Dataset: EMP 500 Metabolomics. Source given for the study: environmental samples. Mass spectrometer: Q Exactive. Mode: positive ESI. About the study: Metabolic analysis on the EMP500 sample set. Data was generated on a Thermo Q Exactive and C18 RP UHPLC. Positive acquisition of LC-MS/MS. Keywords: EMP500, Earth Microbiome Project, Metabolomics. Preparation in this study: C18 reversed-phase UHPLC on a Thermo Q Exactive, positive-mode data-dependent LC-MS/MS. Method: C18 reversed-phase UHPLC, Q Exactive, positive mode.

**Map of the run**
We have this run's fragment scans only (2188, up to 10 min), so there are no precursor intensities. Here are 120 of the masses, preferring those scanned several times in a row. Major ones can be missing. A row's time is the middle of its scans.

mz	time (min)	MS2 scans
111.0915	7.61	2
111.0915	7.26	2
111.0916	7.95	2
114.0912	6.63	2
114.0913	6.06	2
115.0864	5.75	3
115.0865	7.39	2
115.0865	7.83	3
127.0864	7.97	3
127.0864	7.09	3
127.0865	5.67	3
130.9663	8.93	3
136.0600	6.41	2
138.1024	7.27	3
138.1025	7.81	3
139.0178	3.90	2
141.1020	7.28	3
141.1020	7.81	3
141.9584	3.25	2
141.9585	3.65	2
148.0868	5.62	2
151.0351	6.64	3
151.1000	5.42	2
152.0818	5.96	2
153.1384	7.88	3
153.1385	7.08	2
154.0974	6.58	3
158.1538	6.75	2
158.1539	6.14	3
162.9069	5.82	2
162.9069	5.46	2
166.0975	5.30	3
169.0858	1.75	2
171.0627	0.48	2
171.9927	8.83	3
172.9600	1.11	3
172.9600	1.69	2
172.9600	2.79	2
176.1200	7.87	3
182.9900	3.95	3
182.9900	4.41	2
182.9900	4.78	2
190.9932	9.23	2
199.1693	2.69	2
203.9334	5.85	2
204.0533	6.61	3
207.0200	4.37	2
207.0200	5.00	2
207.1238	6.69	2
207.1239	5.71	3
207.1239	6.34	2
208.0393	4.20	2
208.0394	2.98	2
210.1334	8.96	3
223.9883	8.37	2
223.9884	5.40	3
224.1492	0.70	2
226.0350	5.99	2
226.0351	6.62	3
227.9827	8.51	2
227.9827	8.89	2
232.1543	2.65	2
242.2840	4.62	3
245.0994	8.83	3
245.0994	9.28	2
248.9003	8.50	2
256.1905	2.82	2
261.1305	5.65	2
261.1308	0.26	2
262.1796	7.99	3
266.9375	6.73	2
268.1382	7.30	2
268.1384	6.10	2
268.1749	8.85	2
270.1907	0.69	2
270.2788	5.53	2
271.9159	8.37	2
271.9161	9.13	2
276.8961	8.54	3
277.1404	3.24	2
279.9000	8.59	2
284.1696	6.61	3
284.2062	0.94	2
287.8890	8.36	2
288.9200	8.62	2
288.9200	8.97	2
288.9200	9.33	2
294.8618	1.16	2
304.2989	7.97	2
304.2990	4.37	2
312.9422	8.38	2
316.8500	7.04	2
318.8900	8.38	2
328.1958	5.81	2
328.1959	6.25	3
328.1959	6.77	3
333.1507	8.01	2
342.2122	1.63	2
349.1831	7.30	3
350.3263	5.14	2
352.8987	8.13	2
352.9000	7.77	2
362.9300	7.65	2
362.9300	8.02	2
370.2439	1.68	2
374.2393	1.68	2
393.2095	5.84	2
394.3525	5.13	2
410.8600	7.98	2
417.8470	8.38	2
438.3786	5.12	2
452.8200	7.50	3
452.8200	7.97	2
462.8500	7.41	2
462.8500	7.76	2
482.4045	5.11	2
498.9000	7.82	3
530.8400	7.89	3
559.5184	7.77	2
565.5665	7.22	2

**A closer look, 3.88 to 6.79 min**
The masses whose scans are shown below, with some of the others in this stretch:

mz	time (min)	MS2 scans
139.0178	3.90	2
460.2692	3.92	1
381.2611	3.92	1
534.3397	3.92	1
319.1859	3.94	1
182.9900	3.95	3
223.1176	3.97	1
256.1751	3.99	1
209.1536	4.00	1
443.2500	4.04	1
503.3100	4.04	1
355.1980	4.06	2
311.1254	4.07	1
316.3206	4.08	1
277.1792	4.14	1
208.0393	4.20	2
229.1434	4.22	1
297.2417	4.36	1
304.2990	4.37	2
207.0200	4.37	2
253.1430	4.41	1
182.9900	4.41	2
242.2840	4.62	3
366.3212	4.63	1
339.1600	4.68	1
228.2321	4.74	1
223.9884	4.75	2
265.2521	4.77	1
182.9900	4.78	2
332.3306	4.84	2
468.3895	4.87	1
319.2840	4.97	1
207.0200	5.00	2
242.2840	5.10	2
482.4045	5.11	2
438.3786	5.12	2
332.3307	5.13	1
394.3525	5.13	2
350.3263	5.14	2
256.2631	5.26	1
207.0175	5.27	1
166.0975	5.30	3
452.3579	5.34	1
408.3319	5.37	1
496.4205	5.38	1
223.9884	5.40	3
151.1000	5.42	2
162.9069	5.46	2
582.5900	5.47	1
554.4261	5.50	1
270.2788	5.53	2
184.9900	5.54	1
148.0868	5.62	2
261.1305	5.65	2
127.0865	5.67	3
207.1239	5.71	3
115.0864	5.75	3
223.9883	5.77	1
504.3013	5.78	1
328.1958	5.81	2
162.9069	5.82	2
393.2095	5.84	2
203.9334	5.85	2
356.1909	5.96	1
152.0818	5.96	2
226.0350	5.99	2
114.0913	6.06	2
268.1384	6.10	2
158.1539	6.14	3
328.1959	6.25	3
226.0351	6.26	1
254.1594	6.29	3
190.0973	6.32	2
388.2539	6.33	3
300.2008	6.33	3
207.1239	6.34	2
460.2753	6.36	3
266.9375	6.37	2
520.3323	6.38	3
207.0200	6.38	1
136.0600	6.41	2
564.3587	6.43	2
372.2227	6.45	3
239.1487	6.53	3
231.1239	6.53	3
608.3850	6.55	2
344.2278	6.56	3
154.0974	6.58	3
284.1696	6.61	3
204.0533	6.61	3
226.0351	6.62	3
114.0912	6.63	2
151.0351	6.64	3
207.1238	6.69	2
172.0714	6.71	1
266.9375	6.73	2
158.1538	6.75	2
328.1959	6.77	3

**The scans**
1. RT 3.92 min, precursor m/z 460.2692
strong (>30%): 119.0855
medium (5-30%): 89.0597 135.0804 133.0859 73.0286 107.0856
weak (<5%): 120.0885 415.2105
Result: Ion C26H38NO6+, likely [M+NH4]+ of C26H34O6; structure open. A better scan would help confirm this.

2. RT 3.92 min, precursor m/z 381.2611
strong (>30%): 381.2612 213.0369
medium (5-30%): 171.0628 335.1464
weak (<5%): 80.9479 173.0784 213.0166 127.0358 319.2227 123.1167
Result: Ion formula probably C22H37O5+. A better scan would help confirm this.

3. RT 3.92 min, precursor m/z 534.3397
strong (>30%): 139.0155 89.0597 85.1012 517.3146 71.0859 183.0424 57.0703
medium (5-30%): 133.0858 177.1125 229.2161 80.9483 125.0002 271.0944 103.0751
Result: Precursor loses NH3 to 517.3146. Small ions: 89.0597 C4H9O2+, 85.1012 C6H13+, 71.0859 C5H11+, 57.0703 C4H9+. Commonly read as 89.0597 (polyethylene glycol unit), though other structures fit. Candidate ion formulas, none certain: C28H49NNaO7+ 0.42; C23H53NO10P+ 0.14.

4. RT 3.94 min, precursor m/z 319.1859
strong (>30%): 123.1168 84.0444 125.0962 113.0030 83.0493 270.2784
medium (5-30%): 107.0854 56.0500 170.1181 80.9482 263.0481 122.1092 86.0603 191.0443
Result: Ion C14H27N2O6+, likely [M+NH4]+ of C14H23NO6; structure open. Another ion of the same compound would help confirm this.

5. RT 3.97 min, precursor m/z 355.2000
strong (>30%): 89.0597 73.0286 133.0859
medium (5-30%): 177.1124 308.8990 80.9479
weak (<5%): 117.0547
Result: Small ions: 89.0597 C4H9O2+, 73.0286 C3H5O2+. Commonly read as 89.0597 (polyethylene glycol unit), though other structures fit.

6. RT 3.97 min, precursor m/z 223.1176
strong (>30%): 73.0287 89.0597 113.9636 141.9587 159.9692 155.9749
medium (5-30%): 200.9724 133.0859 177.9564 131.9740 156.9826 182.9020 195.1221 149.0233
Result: [M+H]+ of C9H18O6; best candidate, uncertain: 2-[2-[2-(2-hydroxyethoxy)ethoxy]ethoxy]ethyl formate, O=COCCOCCOCCOCCO. Much of the strong signal is not assigned to this ion.

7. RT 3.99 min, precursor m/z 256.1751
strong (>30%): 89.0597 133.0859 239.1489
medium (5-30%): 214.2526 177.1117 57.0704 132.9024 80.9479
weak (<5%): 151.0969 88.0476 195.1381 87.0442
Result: Precursor loses NH3 to 239.1489. [M+NH4]+ of C10H22O6, probably pentaethylene glycol, OCCOCCOCCOCCOCCO. Class: Organooxygen compounds.
Structure candidates for C10H22O6 [M+NH4]+, most likely first: pentaethylene glycol, OCCOCCOCCOCCOCCO: 89%; none of these: 11%

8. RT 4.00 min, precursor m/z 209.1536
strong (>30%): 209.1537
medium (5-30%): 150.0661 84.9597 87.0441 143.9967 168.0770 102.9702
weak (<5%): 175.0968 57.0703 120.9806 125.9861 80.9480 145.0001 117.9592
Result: Composition C13H21O2+; not identified further. A better scan would help confirm this.

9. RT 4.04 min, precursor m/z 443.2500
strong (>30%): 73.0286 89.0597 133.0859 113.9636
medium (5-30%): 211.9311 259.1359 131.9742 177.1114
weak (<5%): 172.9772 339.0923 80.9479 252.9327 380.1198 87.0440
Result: Ion C19H39O11+, likely [M+H]+ of C19H38O11; structure open. A better scan would help confirm this.

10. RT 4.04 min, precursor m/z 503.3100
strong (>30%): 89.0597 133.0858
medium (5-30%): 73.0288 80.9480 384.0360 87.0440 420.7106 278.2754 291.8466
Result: Ion formula probably C28H43N2O6+. A better scan would help confirm this.

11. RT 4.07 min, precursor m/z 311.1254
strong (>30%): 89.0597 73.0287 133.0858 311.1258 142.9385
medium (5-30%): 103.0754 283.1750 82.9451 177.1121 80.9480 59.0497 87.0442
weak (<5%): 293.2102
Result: Ion formula probably C14H19N2O6+. This spectrum alone may not be enough to confirm it.
Structure candidates for C14H18N2O6 [M+H]+, most likely first: alpha-Glutamyl-Tyrosine, NC(CCC(=O)O)C(=O)NC(Cc1ccc(O)cc1)C(=O)O: 50%; none of these: 50%

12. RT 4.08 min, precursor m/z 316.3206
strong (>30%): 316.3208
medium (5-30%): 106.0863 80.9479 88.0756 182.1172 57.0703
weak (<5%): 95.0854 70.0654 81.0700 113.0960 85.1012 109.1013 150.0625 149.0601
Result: Composition C19H42NO2+; not identified further.

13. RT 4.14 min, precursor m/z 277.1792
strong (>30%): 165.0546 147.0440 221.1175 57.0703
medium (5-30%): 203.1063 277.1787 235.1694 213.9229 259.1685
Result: Composition C17H25O3+; not identified further. Class: Cinnamic acids and derivatives.

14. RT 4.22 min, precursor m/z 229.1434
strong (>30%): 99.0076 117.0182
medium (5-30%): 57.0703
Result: Ion C12H21O4+, likely [M+H]+ of C12H20O4; structure open.

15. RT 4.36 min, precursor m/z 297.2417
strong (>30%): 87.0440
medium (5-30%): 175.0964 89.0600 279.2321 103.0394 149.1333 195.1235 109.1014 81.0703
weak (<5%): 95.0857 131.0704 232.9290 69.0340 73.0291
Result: Ion formula probably C18H33O3+.

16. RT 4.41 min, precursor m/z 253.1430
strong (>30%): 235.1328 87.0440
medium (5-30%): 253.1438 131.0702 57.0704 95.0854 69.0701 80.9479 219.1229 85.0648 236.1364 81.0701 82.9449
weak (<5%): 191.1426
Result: Ion formula probably C14H21O4+.

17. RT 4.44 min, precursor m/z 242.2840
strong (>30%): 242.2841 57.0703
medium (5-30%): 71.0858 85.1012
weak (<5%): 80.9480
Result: Composition C16H36N+; not identified further.

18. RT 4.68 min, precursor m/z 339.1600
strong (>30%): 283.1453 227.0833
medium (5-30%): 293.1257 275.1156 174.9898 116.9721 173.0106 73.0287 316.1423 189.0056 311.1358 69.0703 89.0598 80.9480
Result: Small ions: 89.0598 C4H9O2+, 73.0287 C3H5O2+, 69.0703 C5H9+.

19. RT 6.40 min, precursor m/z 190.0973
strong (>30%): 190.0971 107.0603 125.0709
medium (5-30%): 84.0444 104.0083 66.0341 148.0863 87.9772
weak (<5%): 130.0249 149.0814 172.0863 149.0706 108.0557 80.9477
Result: Ion formula probably C10H12N3O+.

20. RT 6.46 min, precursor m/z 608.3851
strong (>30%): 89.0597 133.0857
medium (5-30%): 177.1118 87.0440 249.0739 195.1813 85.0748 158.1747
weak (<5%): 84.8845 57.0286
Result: C26H54O14, seen as [M+NH4]+; assigned to HO-PEG13-OH, OCCOCCOCCOCCOCCOCCOCCOCCOCCOCCOCCOCCOCCO.
Structure candidates for C26H54O14 [M+NH4]+, most likely first: HO-PEG13-OH, OCCOCCOCCOCCOCCOCCOCCOCCOCCOCCOCCOCCOCCO: 96%; none of these: 4%

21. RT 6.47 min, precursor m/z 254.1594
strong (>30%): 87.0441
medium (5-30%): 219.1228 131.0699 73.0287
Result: Composition C10H24NO6+; not identified further.

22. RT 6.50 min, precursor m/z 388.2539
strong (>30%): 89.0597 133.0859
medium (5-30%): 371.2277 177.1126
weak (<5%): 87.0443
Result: C16H34O9, seen as [M+NH4]+; assigned to Octaethylene glycol, OCCOCCOCCOCCOCCOCCOCCOCCO.
Structure candidates for C16H34O9 [M+NH4]+, most likely first: Octaethylene glycol, OCCOCCOCCOCCOCCOCCOCCOCCO: 90%; none of these: 10%

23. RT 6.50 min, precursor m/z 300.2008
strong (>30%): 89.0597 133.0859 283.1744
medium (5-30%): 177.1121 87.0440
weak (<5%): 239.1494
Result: C12H26O7, seen as [M+NH4]+; assigned to Hexaethylene glycol, OCCOCCOCCOCCOCCOCCO.
Structure candidates for C12H26O7 [M+NH4]+, most likely first: Hexaethylene glycol, OCCOCCOCCOCCOCCOCCO: 94%; none of these: 6%

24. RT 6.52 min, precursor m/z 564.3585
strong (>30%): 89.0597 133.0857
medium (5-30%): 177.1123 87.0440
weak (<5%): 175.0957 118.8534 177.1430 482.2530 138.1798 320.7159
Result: C24H50O13, seen as [M+NH4]+; assigned to dodecaethylene glycol, OCCOCCOCCOCCOCCOCCOCCOCCOCCOCCOCCOCCO.
Structure candidates for C24H50O13 [M+NH4]+, most likely first: dodecaethylene glycol, OCCOCCOCCOCCOCCOCCOCCOCCOCCOCCOCCOCCO: 96%; none of these: 4%

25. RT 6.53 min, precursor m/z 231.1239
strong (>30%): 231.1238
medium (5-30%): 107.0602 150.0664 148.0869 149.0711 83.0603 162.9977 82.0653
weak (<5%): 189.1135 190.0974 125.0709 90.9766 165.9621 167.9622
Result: Composition C12H15N4O+; not identified further.

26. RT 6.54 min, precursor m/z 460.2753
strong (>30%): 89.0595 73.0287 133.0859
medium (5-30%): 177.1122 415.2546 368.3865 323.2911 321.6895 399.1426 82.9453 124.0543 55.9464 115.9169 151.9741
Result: Ion C19H42NO11+, likely [M+NH4]+ of C19H38O11; structure open.
Structure candidates for C19H38O11 [M+NH4]+, most likely first: O=COCCOCCOCCOCCOCCOCCOCCOCCOCCO (in silico): 21%; none of these: 79%

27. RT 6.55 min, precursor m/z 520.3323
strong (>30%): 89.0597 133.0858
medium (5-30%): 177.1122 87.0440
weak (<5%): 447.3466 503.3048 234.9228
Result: undecaethylene glycol, C22H46O12, [M+NH4]+, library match (level 2). SMILES OCCOCCOCCOCCOCCOCCOCCOCCOCCOCCOCCO

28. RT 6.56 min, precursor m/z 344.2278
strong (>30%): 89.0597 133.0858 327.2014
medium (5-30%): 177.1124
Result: C14H30O8, seen as [M+NH4]+; assigned to heptaethylene glycol, OCCOCCOCCOCCOCCOCCOCCO.
Structure candidates for C14H30O8 [M+NH4]+, most likely first: heptaethylene glycol, OCCOCCOCCOCCOCCOCCOCCO: 96%; none of these: 4%

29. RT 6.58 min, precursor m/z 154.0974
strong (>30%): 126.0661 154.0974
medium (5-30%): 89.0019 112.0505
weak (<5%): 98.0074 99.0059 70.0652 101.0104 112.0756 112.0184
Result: Composition C7H12N3O+; not identified further.

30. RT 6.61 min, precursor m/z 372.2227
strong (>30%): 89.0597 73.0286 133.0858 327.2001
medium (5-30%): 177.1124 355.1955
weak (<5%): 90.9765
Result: Ion C15H34NO9+, likely [M+NH4]+ of C15H30O9; structure open.
Structure candidates for C15H30O9 [M+NH4]+, most likely first: O=COCCOCCOCCOCCOCCOCCOCCO (in silico): 22%; O=C(O)CCOCCOCCOCCOCCOCCOCCO: 5%; none of these: 73%

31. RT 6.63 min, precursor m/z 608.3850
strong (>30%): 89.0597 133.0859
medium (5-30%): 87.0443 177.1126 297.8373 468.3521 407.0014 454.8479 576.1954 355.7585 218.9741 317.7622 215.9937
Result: C26H54O14, seen as [M+NH4]+; assigned to HO-PEG13-OH, OCCOCCOCCOCCOCCOCCOCCOCCOCCOCCOCCOCCOCCO.
Structure candidates for C26H54O14 [M+NH4]+, most likely first: HO-PEG13-OH, OCCOCCOCCOCCOCCOCCOCCOCCOCCOCCOCCOCCOCCO: 94%; none of these: 6%

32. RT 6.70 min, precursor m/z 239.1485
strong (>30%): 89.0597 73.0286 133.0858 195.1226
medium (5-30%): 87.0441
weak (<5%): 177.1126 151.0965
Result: Composition C10H23O6+; not identified further.

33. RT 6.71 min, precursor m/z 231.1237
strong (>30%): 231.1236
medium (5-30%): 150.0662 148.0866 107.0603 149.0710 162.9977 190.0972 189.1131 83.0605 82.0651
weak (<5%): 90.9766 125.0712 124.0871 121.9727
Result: Composition C12H15N4O+; not identified further.

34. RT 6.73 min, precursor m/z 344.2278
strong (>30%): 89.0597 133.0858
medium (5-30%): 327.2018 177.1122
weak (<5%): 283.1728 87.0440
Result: C14H30O8, seen as [M+NH4]+; assigned to heptaethylene glycol, OCCOCCOCCOCCOCCOCCOCCO. Class: Organooxygen compounds.
Structure candidates for C14H30O8 [M+NH4]+, most likely first: heptaethylene glycol, OCCOCCOCCOCCOCCOCCOCCO: 96%; none of these: 4%

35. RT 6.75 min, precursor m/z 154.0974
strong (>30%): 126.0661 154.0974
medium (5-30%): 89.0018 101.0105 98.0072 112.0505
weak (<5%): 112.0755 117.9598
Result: Composition C7H12N3O+; not identified further.

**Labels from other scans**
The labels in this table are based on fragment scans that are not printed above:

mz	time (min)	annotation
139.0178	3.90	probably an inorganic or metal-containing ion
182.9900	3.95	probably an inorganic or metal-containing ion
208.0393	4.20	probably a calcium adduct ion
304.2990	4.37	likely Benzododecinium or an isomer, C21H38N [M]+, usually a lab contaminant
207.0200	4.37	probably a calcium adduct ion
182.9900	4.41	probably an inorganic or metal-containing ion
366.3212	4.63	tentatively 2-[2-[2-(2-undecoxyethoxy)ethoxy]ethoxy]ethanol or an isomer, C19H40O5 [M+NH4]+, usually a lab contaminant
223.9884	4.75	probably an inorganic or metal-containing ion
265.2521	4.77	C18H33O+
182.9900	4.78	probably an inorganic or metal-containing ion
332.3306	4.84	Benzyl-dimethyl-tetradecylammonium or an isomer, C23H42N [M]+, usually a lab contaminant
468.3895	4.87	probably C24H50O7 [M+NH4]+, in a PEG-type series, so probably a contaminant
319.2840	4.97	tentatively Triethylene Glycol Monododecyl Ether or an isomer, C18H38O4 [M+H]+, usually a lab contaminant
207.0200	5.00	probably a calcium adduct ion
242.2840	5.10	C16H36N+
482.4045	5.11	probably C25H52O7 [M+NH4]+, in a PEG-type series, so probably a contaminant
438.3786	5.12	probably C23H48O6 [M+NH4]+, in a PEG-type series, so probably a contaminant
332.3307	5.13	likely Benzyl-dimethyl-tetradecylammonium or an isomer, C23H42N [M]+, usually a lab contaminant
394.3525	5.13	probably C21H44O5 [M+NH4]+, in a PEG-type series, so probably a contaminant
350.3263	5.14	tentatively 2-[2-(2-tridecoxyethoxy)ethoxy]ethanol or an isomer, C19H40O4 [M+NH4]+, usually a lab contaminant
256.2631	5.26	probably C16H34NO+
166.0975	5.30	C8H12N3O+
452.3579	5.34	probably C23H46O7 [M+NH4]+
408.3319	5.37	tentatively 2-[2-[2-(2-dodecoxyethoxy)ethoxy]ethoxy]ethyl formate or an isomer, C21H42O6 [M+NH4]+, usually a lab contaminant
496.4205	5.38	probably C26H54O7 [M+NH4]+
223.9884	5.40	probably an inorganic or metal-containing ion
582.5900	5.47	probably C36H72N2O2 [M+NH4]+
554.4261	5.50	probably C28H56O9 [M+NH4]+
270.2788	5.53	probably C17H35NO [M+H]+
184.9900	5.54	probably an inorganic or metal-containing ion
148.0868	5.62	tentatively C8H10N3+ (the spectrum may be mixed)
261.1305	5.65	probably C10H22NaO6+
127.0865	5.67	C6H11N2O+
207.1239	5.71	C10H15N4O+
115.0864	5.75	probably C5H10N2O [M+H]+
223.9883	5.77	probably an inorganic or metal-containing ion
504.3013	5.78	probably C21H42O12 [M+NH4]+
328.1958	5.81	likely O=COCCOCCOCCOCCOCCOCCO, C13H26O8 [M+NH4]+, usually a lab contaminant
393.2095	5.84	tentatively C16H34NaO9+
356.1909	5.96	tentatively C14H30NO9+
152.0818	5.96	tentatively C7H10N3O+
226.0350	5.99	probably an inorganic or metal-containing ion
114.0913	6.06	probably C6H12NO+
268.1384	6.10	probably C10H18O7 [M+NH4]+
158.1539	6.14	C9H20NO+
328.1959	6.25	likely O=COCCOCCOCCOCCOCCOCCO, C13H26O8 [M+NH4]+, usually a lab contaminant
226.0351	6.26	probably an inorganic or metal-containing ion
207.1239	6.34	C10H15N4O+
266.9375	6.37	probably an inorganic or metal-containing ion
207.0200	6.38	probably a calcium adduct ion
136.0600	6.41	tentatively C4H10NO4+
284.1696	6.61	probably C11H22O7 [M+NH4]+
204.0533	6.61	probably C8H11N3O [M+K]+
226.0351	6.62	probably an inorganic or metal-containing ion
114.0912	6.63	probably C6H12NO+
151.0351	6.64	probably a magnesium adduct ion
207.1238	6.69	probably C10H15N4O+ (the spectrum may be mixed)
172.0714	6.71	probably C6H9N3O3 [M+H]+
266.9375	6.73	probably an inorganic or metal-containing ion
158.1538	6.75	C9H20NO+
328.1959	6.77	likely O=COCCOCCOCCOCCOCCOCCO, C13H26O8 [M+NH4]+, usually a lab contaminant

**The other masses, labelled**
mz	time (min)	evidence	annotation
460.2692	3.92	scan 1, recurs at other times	probably C26H34O6 [M+NH4]+ (perhaps background, or a peak's tail)
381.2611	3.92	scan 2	tentatively C22H37O5+
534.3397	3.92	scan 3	not assigned
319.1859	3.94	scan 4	probably C14H23NO6 [M+NH4]+
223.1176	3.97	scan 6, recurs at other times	tentatively 2-[2-[2-(2-hydroxyethoxy)ethoxy]ethoxy]ethyl formate, C9H18O6 [M+H]+ (the spectrum may be mixed), usually a lab contaminant (perhaps background, or a peak's tail)
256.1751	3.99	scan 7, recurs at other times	likely pentaethylene glycol, C10H22O6 [M+NH4]+, usually a lab contaminant (perhaps background, or a peak's tail)
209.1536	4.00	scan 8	probably C13H21O2+
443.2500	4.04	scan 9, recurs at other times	probably C19H38O11 [M+H]+ (perhaps background, or a peak's tail)
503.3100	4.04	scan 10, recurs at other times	tentatively C28H43N2O6+ (perhaps background, or a peak's tail)
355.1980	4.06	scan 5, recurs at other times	not assigned (perhaps background, or a peak's tail)
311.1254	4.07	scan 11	tentatively C14H19N2O6+
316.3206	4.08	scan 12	C19H42NO2+
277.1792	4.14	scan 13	C17H25O3+
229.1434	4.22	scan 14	probably C12H20O4 [M+H]+
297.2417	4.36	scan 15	tentatively C18H33O3+
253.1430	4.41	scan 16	tentatively C14H21O4+
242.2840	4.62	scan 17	C16H36N+
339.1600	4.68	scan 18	not assigned
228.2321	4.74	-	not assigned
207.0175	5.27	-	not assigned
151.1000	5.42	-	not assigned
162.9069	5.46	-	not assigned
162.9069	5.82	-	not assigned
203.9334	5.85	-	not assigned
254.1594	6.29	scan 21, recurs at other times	C10H24NO6+ (perhaps background, or a peak's tail)
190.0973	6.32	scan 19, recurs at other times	tentatively C10H12N3O+ (perhaps background, or a peak's tail)
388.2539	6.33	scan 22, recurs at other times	Octaethylene glycol, C16H34O9 [M+NH4]+, usually a lab contaminant (perhaps background, or a peak's tail)
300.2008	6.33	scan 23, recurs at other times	Hexaethylene glycol, C12H26O7 [M+NH4]+, usually a lab contaminant (perhaps background, or a peak's tail)
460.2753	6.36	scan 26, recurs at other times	probably C19H38O11 [M+NH4]+ (perhaps background, or a peak's tail)
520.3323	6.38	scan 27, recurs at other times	putatively undecaethylene glycol, C22H46O12 [M+NH4]+, usually a lab contaminant (perhaps background, or a peak's tail)
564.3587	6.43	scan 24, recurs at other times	dodecaethylene glycol, C24H50O13 [M+NH4]+, usually a lab contaminant (perhaps background, or a peak's tail)
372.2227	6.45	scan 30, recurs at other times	probably C15H30O9 [M+NH4]+ (perhaps background, or a peak's tail)
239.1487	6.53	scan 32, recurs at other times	C10H23O6+ (perhaps background, or a peak's tail)
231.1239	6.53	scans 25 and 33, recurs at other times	C12H15N4O+ (perhaps background, or a peak's tail)
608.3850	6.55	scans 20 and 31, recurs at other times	HO-PEG13-OH, C26H54O14 [M+NH4]+, usually a lab contaminant (perhaps background, or a peak's tail)
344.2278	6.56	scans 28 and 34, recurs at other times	heptaethylene glycol, C14H30O8 [M+NH4]+, usually a lab contaminant (perhaps background, or a peak's tail)
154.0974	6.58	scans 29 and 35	C7H12N3O+